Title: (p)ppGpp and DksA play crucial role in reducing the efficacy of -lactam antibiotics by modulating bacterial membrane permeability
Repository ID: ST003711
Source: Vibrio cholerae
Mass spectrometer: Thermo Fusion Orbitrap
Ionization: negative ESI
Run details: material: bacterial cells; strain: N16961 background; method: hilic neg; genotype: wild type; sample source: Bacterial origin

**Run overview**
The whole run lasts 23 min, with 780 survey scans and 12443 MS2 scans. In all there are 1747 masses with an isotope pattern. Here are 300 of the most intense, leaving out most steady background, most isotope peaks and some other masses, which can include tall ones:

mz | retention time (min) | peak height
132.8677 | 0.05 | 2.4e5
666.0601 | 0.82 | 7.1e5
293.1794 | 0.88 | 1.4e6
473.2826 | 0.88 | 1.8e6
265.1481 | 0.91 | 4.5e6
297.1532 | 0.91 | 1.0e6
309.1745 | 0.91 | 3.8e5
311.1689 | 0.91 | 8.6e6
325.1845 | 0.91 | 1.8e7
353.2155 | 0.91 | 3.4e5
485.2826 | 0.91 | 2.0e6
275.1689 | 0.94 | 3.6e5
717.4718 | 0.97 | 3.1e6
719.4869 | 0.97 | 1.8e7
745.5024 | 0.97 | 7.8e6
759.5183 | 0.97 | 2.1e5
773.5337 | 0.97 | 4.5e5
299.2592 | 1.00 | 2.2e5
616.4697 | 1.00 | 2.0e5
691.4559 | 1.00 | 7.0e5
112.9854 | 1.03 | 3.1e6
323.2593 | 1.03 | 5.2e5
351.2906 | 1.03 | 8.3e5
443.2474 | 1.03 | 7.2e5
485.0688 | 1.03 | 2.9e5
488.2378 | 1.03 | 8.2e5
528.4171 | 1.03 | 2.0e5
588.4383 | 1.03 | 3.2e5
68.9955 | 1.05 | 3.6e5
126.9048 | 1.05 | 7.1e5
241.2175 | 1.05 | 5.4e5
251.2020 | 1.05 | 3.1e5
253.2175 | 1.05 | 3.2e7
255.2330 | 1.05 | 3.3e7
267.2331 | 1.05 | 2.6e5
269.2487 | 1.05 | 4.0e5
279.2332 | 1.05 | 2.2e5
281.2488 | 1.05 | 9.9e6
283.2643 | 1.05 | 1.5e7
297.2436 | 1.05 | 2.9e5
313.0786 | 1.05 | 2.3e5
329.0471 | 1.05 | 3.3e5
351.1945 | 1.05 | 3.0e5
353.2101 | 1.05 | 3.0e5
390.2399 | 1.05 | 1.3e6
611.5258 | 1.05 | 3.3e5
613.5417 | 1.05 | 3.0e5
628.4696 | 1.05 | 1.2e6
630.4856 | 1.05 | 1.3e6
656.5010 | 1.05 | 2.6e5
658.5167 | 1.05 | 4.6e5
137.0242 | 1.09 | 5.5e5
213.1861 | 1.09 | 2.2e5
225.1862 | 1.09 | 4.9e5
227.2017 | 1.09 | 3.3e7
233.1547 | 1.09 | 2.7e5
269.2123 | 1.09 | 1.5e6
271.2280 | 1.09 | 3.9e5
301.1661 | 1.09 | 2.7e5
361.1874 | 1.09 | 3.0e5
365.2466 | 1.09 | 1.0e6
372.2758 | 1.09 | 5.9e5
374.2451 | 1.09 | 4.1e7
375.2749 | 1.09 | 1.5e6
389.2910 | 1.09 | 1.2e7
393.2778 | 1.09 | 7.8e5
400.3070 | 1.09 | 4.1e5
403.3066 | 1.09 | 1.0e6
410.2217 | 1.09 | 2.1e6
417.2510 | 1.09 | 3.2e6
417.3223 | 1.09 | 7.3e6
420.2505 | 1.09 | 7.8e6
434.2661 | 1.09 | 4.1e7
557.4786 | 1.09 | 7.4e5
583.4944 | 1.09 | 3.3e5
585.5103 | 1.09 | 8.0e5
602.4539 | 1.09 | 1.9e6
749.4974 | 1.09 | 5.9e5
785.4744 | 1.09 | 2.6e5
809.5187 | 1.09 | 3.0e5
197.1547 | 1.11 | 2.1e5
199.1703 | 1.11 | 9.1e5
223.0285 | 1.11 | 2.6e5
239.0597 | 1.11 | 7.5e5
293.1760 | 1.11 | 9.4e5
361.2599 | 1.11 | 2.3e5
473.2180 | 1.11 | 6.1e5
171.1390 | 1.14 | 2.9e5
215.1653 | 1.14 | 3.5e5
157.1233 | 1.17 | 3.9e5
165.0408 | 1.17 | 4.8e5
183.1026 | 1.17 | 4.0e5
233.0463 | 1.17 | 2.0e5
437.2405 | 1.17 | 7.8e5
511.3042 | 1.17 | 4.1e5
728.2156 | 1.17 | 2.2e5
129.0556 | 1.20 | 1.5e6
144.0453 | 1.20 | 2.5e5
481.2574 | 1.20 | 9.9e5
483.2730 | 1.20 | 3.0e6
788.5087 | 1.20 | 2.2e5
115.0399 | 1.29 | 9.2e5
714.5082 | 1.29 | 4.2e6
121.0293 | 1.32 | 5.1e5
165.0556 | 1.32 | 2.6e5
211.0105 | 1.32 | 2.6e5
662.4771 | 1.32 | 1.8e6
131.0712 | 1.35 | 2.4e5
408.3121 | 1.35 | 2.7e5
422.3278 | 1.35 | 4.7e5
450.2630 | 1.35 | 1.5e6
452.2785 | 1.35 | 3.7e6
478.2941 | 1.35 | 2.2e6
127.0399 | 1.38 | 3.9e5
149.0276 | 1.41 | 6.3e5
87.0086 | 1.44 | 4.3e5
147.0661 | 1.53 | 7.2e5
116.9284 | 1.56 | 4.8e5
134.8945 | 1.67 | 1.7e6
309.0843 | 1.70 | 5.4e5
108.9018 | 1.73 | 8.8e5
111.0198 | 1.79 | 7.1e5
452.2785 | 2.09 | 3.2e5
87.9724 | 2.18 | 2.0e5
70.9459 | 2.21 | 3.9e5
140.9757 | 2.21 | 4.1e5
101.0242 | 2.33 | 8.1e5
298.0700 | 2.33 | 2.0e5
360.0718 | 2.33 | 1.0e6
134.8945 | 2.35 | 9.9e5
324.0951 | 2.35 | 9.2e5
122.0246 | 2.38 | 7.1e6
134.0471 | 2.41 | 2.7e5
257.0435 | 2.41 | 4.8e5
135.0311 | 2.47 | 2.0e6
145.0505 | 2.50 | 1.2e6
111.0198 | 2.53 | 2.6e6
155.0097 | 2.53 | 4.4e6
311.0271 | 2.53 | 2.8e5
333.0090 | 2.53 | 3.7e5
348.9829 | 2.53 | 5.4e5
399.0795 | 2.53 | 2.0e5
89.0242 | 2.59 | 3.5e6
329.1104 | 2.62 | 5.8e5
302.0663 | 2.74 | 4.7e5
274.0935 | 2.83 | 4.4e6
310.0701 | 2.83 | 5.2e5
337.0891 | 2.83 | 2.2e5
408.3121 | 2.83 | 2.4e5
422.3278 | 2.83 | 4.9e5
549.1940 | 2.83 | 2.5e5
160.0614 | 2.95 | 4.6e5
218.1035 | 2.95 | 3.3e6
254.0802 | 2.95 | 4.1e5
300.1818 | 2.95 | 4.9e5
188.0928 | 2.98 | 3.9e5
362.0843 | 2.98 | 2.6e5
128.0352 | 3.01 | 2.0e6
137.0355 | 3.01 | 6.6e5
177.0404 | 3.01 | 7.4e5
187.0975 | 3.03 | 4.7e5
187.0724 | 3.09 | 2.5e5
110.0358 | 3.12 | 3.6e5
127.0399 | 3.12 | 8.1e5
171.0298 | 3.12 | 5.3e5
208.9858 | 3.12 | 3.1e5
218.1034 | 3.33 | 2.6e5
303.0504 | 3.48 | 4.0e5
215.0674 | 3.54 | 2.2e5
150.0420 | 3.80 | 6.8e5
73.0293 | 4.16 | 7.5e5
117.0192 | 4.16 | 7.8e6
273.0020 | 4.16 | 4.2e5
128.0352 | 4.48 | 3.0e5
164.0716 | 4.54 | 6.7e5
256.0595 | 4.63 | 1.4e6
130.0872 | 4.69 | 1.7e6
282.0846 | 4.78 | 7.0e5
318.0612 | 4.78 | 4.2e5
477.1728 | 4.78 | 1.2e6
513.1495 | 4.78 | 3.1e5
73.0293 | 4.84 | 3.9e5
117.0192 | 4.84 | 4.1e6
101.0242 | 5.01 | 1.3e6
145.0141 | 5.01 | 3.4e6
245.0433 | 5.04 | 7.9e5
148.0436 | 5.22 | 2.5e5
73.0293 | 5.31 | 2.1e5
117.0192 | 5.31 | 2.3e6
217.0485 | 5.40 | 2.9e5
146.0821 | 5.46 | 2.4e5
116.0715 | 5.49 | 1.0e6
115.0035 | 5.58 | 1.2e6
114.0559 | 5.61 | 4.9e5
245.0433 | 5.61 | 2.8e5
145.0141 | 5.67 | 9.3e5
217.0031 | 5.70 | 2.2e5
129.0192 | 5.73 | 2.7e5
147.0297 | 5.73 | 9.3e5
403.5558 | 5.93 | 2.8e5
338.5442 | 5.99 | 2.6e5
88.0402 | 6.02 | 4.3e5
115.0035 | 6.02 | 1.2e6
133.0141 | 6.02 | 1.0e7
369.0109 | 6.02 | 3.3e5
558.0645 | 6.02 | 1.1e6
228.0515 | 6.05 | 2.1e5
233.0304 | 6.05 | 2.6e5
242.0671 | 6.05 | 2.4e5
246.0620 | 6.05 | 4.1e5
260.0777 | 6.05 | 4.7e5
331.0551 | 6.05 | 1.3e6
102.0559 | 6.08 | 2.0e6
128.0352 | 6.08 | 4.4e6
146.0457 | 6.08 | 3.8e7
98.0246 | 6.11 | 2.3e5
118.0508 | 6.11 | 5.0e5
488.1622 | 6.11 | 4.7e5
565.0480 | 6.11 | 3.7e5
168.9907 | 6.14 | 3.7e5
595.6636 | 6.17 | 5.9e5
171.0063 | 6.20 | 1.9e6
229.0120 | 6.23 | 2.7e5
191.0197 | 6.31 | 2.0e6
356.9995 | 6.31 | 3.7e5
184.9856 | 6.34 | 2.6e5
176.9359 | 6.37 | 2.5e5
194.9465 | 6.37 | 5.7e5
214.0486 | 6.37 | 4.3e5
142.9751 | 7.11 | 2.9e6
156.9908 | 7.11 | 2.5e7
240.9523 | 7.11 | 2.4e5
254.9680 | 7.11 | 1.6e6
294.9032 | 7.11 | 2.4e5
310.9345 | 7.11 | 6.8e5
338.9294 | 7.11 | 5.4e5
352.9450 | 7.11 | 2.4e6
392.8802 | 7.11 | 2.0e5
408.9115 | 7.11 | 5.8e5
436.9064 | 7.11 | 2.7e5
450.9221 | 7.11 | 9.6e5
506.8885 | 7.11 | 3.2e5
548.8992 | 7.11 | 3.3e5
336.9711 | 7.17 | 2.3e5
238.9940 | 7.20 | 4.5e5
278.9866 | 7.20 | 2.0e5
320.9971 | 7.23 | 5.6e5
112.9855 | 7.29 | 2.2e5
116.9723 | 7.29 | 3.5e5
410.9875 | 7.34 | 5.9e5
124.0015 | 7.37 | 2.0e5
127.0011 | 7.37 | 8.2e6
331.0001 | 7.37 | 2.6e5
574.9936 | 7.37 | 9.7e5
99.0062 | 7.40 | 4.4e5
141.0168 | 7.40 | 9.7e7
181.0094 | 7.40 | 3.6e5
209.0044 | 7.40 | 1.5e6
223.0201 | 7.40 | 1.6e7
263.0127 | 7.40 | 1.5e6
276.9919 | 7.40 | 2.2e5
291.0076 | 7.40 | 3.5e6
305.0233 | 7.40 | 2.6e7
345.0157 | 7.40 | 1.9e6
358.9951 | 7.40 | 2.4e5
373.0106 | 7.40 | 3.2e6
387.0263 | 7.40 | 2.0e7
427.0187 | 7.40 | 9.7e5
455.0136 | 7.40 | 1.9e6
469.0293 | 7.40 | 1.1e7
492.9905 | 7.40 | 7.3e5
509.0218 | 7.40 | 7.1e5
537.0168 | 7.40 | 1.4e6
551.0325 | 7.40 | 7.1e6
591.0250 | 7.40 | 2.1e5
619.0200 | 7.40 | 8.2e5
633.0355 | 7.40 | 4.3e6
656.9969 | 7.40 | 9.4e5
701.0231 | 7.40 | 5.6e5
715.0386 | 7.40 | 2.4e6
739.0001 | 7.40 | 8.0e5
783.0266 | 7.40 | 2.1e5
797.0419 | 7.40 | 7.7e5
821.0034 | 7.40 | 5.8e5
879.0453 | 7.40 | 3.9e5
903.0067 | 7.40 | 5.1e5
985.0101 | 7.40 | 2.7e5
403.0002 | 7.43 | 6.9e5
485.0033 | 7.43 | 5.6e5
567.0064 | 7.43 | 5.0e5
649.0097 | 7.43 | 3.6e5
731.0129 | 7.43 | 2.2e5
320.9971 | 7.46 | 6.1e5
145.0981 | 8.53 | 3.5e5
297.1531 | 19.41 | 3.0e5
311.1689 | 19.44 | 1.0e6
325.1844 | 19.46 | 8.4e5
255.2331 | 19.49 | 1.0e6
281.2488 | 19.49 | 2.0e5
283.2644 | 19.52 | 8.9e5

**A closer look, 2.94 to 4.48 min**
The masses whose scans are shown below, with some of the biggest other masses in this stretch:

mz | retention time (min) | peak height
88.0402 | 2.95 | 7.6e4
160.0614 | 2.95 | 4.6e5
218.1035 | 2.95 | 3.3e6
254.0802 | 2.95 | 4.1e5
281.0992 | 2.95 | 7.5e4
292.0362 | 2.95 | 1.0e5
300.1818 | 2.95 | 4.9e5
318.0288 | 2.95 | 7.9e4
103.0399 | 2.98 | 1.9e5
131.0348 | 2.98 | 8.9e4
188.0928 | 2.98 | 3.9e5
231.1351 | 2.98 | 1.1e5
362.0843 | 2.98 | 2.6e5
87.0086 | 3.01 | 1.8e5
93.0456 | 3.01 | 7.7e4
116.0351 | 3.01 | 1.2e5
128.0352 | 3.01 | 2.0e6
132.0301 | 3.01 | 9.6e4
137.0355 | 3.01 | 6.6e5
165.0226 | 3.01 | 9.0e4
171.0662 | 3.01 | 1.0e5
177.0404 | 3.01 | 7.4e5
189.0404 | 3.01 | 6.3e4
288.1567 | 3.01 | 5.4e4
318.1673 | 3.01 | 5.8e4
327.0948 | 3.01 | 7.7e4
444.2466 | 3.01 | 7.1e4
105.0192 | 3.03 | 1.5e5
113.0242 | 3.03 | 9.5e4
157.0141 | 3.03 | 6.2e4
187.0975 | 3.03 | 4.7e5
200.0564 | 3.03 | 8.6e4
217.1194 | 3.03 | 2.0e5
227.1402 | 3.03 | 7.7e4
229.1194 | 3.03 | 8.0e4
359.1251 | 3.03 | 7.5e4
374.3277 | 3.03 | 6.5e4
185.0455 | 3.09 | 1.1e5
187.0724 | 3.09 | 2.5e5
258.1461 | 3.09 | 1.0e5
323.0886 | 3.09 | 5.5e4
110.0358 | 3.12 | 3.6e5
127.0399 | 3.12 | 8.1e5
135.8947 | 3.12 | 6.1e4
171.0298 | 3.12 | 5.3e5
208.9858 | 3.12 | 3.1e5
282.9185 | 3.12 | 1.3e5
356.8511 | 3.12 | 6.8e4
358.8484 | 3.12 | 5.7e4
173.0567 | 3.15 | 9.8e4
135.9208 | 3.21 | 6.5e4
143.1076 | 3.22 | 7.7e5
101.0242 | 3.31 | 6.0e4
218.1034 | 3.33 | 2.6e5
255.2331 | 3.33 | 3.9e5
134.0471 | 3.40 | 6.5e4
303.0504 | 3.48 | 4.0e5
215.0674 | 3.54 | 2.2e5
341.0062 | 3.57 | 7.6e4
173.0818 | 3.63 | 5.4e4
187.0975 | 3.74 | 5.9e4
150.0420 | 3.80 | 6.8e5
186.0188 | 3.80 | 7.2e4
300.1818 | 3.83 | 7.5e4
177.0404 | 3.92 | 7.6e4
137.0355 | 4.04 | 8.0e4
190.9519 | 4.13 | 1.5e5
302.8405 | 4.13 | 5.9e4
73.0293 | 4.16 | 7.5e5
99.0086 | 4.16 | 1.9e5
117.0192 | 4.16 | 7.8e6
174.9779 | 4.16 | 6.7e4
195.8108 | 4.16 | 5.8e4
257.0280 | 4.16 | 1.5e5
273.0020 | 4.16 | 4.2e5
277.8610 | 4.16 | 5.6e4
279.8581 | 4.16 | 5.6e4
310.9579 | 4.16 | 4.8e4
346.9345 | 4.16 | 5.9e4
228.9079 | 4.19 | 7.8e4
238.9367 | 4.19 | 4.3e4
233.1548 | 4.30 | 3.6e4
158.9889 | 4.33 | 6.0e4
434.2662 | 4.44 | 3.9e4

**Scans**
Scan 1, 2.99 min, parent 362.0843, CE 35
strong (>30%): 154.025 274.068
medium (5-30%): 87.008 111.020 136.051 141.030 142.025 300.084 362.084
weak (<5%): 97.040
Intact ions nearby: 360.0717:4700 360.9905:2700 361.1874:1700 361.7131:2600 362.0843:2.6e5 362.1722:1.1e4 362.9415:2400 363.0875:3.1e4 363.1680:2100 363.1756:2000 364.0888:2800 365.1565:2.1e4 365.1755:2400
C12H16N3O10-; most likely C12H17N3O10 as [M-H]-. No structure assigned. Confidence 0.92.

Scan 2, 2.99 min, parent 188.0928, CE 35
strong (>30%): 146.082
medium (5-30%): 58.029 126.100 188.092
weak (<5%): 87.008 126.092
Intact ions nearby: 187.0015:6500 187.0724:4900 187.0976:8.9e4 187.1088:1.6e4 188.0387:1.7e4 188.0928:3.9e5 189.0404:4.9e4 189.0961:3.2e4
C8H14NO4-; most likely C8H15NO4 as [M-H]-. No structure assigned. Confidence 0.99. Class: Carboxylic acids and derivatives.

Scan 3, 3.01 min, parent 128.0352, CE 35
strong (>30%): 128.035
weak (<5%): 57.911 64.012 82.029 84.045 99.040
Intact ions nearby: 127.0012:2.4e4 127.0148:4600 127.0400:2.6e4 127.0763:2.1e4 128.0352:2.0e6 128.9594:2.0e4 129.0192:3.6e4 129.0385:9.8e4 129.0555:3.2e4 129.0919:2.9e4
The ion is C5H6NO3-. Confidence 1.00.

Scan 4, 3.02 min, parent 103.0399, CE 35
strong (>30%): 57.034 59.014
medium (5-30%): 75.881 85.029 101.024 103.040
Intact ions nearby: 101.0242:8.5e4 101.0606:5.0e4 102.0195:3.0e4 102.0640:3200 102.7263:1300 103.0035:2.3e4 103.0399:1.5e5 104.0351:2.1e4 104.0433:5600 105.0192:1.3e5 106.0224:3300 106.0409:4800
Neutral losses: H2O to 85.029, CH2O2 to 57.034. The ion is C4H7O3-. This scan alone may not settle the call. Confidence 0.98.

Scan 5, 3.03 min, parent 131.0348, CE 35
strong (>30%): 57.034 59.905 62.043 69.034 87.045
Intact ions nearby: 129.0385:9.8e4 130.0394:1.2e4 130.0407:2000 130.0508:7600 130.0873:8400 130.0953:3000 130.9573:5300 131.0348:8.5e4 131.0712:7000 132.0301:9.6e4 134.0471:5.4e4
The ion is C5H7O4-. Confidence 1.00.

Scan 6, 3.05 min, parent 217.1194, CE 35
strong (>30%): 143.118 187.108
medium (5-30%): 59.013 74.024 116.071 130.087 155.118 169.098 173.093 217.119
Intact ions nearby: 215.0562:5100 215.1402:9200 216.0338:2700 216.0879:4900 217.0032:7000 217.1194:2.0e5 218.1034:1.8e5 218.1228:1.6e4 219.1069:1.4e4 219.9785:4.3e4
The ion is C9H17N2O4-. Confidence 1.00. Class: Carboxylic acids and derivatives.

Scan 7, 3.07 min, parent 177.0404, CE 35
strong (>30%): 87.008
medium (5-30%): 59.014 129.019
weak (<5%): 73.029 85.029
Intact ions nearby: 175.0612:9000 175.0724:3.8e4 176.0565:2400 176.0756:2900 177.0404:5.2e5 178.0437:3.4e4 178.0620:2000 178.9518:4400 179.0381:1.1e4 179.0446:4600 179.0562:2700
Neutral formula C6H10O6 ([M-H]-); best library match 2-keto-3-deoxy-d-gluconic acid, SMILES O=C(O)C(=O)CC(O)C(O)CO.

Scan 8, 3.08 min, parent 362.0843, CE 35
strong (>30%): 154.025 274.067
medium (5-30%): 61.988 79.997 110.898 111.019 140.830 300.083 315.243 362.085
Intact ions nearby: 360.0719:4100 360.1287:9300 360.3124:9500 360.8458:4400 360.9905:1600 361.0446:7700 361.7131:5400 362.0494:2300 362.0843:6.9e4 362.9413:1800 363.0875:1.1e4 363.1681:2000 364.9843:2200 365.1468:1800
The ion is C12H16N3O10-. Confidence 0.99.

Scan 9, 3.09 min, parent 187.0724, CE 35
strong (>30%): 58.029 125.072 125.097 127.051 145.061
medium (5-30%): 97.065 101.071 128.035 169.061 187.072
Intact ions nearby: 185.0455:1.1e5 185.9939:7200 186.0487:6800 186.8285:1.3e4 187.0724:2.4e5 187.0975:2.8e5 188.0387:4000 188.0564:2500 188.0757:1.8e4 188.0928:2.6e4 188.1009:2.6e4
Neutral losses: C2H2O to 145.061, C2H4O2 to 127.051, C5H7NO3 to 58.029. The ion is C7H11N2O4-. Confidence 1.00. The spectrum may be mixed.

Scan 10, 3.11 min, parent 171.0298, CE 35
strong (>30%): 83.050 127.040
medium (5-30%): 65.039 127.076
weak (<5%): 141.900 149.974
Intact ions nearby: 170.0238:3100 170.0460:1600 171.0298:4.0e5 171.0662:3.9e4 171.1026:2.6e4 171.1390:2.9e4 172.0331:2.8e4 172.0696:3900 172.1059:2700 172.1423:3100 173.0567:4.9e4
C7H7O5-; most likely C7H8O5 as [M-H]-. No structure assigned. Confidence 0.98.
Candidates for C7H8O5 [M-H]-, with the chance of each:
14% 2-oxohept-4-enedioate, O=C(O)CC=CCC(=O)C(=O)O
9% 2-methylidene-3-oxohexanedioic acid, C=C(C(=O)O)C(=O)CCC(=O)O
77% something else

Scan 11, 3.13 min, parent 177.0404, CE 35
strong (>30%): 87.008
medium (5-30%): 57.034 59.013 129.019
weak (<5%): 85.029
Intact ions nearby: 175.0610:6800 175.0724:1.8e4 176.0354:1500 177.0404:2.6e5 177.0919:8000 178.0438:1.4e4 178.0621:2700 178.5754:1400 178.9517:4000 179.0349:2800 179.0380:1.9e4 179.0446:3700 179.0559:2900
[M-H]-, C6H10O6, O=C(O)C(=O)CC(O)C(O)CO, 2-keto-3-deoxy-d-gluconic acid [level 2] A positional isomer or stereoisomer could give the same spectrum.

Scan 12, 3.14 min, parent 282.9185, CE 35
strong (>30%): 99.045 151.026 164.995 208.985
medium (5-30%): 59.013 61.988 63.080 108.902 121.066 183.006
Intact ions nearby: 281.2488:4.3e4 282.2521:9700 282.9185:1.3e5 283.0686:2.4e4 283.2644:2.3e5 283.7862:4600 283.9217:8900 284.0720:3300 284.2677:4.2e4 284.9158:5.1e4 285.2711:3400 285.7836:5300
No annotation. The spectrum may be mixed.

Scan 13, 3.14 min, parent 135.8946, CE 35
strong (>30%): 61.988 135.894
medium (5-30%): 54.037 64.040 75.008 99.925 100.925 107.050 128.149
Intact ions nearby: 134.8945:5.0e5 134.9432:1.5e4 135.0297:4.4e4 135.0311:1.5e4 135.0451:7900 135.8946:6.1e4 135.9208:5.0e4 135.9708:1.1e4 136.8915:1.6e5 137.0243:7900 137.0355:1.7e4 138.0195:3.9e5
Unknown. The spectrum may be mixed.

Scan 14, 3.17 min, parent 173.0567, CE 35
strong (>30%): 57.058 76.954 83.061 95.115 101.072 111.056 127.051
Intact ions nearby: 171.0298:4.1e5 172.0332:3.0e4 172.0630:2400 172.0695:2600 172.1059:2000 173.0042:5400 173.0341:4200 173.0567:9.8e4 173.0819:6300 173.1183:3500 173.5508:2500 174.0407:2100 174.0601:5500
The ion is C6H9N2O4-. Confidence 0.98.

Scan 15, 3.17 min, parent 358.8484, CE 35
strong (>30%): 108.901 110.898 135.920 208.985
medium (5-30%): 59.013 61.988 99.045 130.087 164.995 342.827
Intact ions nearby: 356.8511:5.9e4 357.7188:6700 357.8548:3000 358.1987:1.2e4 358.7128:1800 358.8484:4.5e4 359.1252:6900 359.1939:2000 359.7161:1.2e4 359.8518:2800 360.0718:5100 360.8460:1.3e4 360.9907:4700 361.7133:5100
No annotation.

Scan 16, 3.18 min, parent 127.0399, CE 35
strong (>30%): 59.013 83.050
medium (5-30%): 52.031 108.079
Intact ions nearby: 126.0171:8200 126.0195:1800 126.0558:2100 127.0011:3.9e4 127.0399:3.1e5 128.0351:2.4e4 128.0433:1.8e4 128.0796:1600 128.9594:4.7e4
Elutes with scan 10, which has this ion among its fragments, so it may be a piece formed before the scan. Without that clue: The ion is C6H7O3-. Confidence 0.90.

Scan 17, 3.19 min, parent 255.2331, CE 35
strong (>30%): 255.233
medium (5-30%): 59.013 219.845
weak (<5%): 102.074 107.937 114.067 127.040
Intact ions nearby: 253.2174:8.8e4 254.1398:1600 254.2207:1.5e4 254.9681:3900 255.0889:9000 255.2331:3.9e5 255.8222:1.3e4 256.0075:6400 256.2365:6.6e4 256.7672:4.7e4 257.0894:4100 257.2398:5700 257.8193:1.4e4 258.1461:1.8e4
The ion is C16H31O2-. Confidence 0.93.
Candidates for C16H32O2 [M-H]-, with the chance of each:
8% tetradecan-2-yl acetate, CCCCCCCCCCCCC(C)OC(C)=O
5% Tetradecyl acetate, CCCCCCCCCCCCCCOC(C)=O
4% tetradecan-6-yl acetate, CCCCCCCCC(CCCCC)OC(C)=O
4% tetradecan-7-yl acetate, CCCCCCCC(CCCCCC)OC(C)=O
79% something else

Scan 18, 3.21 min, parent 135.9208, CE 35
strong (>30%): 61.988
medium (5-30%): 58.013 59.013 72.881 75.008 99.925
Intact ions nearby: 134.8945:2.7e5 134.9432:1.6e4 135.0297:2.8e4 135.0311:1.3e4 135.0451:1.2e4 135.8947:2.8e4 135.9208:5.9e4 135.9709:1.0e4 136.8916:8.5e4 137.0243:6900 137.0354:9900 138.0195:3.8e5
Unknown.

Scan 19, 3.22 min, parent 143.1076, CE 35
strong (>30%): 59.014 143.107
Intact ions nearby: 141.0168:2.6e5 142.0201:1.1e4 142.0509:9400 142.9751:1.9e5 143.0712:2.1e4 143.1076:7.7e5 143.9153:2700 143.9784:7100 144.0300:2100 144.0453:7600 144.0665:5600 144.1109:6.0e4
C8H15O2-; most likely C8H16O2 as [M-H]-. No structure assigned. Confidence 0.95.
Candidates for C8H16O2 [M-H]-, with the chance of each:
25% Hexyl acetate, CCCCCCOC(C)=O
75% something else

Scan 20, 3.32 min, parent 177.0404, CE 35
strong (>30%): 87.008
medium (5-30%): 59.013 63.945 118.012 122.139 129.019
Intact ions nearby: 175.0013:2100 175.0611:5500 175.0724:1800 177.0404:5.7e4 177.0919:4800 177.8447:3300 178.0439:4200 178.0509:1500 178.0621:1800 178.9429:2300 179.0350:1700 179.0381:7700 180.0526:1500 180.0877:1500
The ion is C6H9O6-. Confidence 1.00.

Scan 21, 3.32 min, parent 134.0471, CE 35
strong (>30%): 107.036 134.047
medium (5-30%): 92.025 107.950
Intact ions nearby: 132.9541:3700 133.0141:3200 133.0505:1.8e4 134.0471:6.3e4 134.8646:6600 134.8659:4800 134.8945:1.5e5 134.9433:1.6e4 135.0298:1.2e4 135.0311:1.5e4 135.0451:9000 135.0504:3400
The ion is C5H4N5-. Confidence 1.00.

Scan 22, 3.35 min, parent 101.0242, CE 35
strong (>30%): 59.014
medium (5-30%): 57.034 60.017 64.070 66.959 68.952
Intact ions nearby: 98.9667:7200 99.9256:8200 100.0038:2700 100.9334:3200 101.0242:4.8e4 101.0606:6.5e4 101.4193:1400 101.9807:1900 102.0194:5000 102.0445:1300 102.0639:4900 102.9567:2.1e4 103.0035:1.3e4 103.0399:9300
The ion is C4H5O3-. Confidence 0.97.

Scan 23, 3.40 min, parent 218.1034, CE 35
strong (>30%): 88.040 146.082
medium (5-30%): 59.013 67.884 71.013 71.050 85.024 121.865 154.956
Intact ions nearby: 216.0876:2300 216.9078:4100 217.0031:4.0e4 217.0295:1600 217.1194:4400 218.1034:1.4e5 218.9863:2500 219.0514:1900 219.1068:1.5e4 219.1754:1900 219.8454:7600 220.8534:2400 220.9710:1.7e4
Putatively pantothenic acid (C9H17NO5, [M-H]-): CC(C)(CO)C(O)C(=O)NCCC(=O)O Isomers are not excluded.

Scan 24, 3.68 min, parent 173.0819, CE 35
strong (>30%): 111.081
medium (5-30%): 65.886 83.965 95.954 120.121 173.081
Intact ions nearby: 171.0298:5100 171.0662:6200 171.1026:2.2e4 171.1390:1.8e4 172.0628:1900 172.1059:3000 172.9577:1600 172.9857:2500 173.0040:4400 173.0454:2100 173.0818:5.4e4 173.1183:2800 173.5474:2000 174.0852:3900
The ion is C8H13O4-. Confidence 1.00.

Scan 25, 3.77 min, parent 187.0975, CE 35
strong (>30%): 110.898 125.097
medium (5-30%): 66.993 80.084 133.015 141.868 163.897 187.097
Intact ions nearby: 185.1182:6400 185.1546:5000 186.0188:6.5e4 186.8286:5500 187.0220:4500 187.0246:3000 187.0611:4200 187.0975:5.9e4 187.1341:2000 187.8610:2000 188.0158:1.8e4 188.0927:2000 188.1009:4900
The ion is C9H15O4-.

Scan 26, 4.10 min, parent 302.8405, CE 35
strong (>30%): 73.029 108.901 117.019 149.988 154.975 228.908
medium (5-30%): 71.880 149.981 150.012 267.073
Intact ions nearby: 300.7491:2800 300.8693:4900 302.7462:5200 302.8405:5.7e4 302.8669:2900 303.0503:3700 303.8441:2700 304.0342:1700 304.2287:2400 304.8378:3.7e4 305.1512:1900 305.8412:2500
No confident match or formula.

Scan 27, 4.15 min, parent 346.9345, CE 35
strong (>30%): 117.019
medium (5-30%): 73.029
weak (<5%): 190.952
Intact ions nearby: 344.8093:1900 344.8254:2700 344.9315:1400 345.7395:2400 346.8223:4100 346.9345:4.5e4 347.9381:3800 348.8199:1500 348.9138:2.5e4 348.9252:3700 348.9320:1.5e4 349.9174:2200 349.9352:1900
Candidate ion formulas, none certain: C4H10ClO12P2-, score 0.13.

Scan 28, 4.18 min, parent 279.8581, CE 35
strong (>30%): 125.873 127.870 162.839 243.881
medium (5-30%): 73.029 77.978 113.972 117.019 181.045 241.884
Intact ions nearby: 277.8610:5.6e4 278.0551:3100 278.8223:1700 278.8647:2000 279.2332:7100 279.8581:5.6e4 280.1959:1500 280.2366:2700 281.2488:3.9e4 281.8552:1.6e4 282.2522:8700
Reads as inorganic or metal-containing ion. Confidence 0.80.

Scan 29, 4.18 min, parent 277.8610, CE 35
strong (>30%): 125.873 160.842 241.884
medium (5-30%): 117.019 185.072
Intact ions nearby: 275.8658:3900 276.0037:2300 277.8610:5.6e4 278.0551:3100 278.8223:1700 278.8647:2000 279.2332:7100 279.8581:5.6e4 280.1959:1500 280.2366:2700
Reads as inorganic or metal-containing ion. Confidence 0.80.

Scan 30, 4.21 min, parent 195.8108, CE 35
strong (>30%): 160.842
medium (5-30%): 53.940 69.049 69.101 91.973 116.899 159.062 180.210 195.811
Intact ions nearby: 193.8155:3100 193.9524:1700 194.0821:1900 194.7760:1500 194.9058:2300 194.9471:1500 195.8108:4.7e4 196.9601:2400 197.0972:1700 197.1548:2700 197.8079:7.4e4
Reads as inorganic or metal-containing ion. Confidence 0.65.

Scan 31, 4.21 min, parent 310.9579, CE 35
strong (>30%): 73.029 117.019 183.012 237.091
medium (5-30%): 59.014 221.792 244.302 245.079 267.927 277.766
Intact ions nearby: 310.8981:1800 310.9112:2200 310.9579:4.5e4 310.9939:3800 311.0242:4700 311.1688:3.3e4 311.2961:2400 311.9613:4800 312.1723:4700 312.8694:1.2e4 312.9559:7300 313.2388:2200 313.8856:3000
No confident match or formula. The spectrum may be mixed.

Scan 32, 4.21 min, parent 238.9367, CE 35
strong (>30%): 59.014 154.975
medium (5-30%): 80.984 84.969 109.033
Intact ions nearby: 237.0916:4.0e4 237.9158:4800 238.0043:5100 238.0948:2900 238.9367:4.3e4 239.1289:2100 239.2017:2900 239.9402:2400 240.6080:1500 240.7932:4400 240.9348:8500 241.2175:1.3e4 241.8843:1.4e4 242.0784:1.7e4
Reads as inorganic or metal-containing ion. Confidence 0.65.

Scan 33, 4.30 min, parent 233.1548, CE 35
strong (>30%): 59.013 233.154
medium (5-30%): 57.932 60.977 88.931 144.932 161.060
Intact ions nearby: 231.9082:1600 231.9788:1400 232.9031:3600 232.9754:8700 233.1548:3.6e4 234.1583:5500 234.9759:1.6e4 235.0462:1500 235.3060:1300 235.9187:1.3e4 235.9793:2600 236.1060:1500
The ion is C15H21O2-. Confidence 0.97.

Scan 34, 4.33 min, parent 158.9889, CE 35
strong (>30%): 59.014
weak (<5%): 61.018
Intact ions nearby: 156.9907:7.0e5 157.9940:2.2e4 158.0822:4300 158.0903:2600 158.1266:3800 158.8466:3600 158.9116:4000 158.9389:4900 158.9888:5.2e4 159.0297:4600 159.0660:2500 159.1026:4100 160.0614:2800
Candidate ion formulas, none certain: C3H8ClO3S-, score 0.10.

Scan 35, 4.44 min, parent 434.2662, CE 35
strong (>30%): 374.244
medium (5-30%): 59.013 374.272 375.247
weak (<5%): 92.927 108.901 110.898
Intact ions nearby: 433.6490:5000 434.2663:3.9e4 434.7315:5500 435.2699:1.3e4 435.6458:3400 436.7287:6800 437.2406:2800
Neutral losses: C2H4O2 to 374.244. Candidate ion formulas, none certain: C23H36N3O5-, score 0.32.

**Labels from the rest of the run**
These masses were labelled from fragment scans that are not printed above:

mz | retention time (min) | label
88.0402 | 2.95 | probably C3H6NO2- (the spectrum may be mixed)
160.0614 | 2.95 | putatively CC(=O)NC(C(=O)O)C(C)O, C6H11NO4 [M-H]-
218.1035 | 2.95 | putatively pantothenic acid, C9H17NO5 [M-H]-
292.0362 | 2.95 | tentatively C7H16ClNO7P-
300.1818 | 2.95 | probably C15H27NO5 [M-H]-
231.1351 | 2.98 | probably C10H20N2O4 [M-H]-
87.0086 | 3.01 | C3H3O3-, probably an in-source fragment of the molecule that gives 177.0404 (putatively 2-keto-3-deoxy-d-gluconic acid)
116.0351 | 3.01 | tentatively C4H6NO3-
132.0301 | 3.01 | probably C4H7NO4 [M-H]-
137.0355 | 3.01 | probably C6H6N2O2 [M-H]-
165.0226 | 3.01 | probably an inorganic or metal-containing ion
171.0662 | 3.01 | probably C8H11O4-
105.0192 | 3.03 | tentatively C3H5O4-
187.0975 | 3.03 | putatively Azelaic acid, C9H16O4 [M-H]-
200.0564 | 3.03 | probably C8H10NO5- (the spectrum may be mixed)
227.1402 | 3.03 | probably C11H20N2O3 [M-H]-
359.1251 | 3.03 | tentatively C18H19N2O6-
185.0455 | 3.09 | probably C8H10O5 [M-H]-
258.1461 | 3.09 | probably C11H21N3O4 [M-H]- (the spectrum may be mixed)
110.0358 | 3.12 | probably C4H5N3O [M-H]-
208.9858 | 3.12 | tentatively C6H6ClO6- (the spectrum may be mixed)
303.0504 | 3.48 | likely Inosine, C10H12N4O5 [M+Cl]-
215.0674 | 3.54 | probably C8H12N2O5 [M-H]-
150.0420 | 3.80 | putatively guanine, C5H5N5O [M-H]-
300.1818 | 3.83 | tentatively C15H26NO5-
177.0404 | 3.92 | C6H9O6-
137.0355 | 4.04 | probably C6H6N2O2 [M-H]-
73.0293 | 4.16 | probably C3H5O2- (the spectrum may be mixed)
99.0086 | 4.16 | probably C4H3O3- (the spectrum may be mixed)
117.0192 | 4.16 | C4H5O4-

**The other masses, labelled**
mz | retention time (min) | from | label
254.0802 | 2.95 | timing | probably [M+Cl]- of the molecule that gives 218.1035 (putatively pantothenic acid)
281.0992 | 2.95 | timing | probably [M+NO3]- of the molecule that gives 218.1035 (putatively pantothenic acid)
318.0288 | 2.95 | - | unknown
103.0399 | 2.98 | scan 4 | probably C4H7O3-
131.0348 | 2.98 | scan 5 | C5H7O4-
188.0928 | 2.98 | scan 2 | probably C8H15NO4 [M-H]-
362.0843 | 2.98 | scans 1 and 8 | probably C12H17N3O10 [M-H]-
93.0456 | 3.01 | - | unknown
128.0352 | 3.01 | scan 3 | C5H6NO3-
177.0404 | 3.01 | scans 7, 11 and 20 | putatively 2-keto-3-deoxy-d-gluconic acid, C6H10O6 [M-H]-
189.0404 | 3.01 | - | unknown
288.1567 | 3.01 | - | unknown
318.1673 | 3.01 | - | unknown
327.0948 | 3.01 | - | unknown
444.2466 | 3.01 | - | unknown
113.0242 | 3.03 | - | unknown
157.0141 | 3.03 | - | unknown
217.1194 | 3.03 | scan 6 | C9H17N2O4-
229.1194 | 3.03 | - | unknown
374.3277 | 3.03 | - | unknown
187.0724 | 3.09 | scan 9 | C7H11N2O4- (the spectrum may be mixed)
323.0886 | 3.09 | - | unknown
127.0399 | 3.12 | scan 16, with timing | C6H7O3-, probably an in-source fragment of the molecule that gives 171.0298 (C7H8O5)
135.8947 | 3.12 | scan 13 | unknown
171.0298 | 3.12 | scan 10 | probably C7H8O5 [M-H]-
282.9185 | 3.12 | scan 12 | unknown
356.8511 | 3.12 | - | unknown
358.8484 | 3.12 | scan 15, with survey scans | probably an isotope peak of 356.8511
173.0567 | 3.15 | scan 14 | C6H9N2O4-
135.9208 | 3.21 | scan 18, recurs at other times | unknown (perhaps background, or a peak's tail)
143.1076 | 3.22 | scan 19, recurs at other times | probably C8H16O2 [M-H]- (perhaps background, or a peak's tail)
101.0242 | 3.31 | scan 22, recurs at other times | C4H5O3- (perhaps background, or a peak's tail)
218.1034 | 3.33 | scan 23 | putatively pantothenic acid, C9H17NO5 [M-H]-
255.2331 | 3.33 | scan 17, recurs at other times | C16H31O2- (perhaps background, or a peak's tail)
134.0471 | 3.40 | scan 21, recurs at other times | C5H4N5- (perhaps background, or a peak's tail)
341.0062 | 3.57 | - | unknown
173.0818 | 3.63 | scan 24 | C8H13O4-
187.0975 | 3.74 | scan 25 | probably C9H15O4-
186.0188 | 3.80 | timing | probably [M+Cl]- of the molecule that gives 150.0420 (putatively guanine)
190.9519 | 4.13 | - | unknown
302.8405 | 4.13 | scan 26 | unknown
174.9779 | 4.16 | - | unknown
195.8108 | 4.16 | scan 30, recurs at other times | probably an inorganic or metal-containing ion (perhaps background, or a peak's tail)
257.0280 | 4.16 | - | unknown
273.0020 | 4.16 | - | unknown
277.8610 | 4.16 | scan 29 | probably an inorganic or metal-containing ion
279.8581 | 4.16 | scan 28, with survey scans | probably an isotope peak of 277.8610
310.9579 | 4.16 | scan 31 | unknown
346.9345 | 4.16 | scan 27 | unknown
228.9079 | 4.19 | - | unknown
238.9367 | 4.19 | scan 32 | probably an inorganic or metal-containing ion
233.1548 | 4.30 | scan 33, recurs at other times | C15H21O2- (perhaps background, or a peak's tail)
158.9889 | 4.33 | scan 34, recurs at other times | unknown (perhaps background, or a peak's tail)
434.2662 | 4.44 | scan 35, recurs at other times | unknown (perhaps background, or a peak's tail)

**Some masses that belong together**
- At 2.95 min, 3 masses probably come from one molecule, putatively pantothenic acid (C9H17NO5): 218.1035 [M-H]-, 254.0802 [M+Cl]- and 281.0992 [M+NO3]-.
- At 3.01 min, 2 masses probably come from one molecule, putatively 2-keto-3-deoxy-d-gluconic acid (C6H10O6): 177.0404 [M-H]- and 87.0086 fragment.
- At 3.12 min, 2 masses probably come from one molecule, C7H8O5: 171.0298 [M-H]- and 127.0399 fragment.
- At 3.80 min, 2 masses probably come from one molecule, putatively guanine (C5H5N5O): 150.0420 [M-H]- and 186.0188 [M+Cl]-.